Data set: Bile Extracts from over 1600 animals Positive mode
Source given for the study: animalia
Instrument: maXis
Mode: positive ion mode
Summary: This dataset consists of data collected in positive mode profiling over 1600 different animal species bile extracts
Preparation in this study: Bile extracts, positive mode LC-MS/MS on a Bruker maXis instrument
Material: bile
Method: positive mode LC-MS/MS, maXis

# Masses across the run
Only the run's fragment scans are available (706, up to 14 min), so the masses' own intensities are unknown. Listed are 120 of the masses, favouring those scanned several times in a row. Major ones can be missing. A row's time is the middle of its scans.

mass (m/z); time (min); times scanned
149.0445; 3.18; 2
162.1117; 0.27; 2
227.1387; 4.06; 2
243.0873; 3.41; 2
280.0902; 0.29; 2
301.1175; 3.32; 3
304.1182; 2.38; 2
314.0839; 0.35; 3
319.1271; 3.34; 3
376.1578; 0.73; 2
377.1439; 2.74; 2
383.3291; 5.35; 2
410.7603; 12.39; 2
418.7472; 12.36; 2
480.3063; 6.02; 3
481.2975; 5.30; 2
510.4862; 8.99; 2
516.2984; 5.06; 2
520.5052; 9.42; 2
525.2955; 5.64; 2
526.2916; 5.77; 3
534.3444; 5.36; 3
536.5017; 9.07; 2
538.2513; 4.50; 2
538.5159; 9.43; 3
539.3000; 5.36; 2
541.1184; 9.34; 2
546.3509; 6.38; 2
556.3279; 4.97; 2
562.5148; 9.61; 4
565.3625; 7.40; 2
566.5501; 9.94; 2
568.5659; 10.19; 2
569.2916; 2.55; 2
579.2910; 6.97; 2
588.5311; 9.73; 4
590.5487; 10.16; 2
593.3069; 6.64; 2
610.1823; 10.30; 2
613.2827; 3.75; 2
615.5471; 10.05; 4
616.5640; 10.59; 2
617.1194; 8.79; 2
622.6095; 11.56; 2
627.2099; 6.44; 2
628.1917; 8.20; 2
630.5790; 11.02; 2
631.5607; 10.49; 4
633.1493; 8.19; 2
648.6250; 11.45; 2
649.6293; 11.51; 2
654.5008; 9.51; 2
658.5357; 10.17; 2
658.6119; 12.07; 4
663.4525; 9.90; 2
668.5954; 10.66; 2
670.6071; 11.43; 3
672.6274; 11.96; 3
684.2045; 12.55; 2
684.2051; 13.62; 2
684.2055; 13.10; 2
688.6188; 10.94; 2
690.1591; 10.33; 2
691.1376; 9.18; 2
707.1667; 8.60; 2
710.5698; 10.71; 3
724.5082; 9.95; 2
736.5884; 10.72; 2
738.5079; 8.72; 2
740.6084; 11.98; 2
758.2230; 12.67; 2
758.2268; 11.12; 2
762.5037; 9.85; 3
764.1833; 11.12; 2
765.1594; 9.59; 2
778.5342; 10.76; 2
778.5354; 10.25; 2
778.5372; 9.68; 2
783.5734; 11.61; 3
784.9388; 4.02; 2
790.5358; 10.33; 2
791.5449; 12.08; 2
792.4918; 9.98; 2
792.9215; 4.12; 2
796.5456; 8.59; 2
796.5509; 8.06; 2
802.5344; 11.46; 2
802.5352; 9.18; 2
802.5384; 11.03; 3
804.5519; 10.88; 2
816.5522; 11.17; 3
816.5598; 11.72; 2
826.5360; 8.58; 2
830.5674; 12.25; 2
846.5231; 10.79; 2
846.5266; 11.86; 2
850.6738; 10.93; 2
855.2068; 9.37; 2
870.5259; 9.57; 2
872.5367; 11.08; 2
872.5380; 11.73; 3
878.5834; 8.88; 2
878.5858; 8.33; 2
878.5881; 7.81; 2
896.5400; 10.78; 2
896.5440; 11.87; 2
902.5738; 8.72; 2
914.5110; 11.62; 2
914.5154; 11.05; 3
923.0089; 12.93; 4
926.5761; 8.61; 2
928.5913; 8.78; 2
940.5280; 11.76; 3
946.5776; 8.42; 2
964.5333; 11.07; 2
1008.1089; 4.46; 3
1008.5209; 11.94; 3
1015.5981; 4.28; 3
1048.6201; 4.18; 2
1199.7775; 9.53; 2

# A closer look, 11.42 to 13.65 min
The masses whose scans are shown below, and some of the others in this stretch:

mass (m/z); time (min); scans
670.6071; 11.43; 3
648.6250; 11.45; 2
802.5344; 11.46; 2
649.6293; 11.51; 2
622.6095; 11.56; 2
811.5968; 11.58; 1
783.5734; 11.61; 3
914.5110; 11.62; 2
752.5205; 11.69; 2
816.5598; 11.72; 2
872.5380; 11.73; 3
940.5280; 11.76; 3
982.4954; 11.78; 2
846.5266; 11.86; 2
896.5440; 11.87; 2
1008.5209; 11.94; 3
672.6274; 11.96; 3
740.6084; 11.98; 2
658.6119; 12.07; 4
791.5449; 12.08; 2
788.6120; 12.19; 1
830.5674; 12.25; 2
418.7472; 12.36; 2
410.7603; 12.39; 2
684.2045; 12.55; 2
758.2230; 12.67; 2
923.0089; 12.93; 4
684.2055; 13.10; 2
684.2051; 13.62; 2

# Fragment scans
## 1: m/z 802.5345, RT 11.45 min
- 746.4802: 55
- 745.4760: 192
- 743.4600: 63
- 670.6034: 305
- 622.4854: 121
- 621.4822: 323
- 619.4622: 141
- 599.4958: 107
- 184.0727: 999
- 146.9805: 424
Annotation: C46H77NO8P+; most likely C46H76NO8P as [M+H]+. No structure assigned. (p = 0.84).
Peak formulas, by exact mass: 184.0727 C5H15NO4P+; 743.4600 C43H68O8P+; 745.4760 C43H70O8P+

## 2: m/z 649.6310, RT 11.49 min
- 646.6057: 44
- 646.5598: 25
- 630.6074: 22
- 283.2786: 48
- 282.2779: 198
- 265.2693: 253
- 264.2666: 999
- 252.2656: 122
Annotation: Tentatively the lipid Cer 42:2;O2 (C42H81NO3, [M+H]+). The selected precursor is its M+1 isotope peak. (p = 0.55)

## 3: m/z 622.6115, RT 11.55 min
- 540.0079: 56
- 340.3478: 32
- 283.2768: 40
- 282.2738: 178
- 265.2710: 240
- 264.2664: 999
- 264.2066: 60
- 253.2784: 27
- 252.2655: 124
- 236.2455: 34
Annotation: C40H80NO3+; most likely C40H79NO3 as [M+H]+. No structure assigned. This scan alone may not settle the call. (p = 0.93).
Peak formulas, by exact mass: 264.2664 C18H34N+

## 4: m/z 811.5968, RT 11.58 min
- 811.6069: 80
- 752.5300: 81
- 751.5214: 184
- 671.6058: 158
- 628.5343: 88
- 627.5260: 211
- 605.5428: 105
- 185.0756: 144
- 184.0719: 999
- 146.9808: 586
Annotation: Tentatively the lipid PC 38:4 (C46H84NO8P, [M+H]+). The selected precursor is its M+1 isotope peak. (p = 0.56)

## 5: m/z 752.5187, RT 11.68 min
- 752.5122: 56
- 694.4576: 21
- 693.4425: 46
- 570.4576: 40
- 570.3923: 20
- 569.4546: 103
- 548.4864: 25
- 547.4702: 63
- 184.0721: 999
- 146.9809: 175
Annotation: Ion formula probably C42H75NO8P+. (p = 0.50).
Peak formulas, by exact mass: 184.0721 C5H15NO4P+; 547.4702 C35H63O4+; 693.4425 C39H66O8P+; 752.5122 precursor

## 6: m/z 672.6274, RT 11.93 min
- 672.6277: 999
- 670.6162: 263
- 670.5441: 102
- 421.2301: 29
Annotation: Ion formula probably C42H83NNaO3+. This ion alone may not settle the call.

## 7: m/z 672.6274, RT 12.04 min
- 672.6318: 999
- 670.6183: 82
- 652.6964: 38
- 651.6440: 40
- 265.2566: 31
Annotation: Ion formula probably C42H83NNaO3+. This ion alone may not settle the call.

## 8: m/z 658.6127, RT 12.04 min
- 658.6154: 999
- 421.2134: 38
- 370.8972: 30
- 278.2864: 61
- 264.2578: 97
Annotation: Ion formula C41H81NNaO3+; adduct and structure open. This ion alone may not settle the call.

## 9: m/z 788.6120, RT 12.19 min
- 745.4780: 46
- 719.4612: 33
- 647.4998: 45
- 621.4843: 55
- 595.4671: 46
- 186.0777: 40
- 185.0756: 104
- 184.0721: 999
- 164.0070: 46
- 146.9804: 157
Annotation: Likely the lipid PC 36:1 (C44H86NO8P, [M+H]+). (p = 0.80).
Peak formulas, by exact mass: 184.0721 C5H15NO4P+; 595.4671 C32H68O7P+; 621.4843 C34H70O7P+; 647.4998 C36H72O7P+

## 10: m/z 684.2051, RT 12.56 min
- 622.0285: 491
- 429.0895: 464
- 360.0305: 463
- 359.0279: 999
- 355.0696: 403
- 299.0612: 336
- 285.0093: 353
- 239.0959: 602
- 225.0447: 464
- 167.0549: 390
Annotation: Likely siloxane background ion. (p = 0.95)

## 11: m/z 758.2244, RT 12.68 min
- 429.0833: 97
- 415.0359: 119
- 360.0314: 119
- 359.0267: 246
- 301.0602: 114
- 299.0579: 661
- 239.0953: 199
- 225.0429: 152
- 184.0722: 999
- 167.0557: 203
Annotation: Likely siloxane background ion. (p = 0.95)

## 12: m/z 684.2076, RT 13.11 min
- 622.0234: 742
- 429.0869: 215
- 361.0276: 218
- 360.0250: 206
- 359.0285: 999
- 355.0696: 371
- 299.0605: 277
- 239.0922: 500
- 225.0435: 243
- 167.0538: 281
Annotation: Likely siloxane background ion. (p = 0.95)

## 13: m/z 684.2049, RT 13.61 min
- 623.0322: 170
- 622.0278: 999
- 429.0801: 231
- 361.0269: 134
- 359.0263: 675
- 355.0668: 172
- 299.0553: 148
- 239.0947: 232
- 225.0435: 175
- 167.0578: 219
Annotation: Likely siloxane background ion. (p = 0.95)

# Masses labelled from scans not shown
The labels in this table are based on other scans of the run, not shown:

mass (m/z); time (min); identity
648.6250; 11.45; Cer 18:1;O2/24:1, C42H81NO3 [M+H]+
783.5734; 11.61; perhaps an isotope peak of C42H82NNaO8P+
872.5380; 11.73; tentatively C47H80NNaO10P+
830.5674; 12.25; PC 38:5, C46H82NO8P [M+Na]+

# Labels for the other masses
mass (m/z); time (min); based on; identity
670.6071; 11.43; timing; probably [M+Na]+ of the molecule that gives 648.6250 (Cer 18:1;O2/24:1)
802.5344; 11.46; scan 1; probably C46H76NO8P [M+H]+
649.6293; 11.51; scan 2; perhaps an isotope peak of C42H82NO3+
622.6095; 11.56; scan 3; probably C40H79NO3 [M+H]+
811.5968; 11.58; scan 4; perhaps an isotope peak of C46H85NO8P+
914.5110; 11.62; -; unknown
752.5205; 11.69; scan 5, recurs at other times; tentatively C42H75NO8P+ (perhaps background, or a peak's tail)
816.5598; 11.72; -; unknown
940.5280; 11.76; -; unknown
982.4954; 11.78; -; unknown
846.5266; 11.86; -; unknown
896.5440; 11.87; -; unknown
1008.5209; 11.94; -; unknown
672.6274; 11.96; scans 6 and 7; tentatively C42H83NNaO3+
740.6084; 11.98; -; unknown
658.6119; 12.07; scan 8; probably C41H81NNaO3+
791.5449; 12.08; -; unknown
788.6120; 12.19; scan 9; likely PC 36:1, C44H86NO8P [M+H]+
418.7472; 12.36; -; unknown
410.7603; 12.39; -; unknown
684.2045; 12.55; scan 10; probably a siloxane background ion
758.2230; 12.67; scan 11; probably a siloxane background ion
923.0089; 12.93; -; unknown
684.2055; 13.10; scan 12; probably a siloxane background ion
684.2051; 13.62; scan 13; probably a siloxane background ion

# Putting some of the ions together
- At 11.45 min, 2 masses probably come from one molecule, Cer 18:1;O2/24:1 (C42H81NO3): 648.6250 [M+H]+ and 670.6071 [M+Na]+.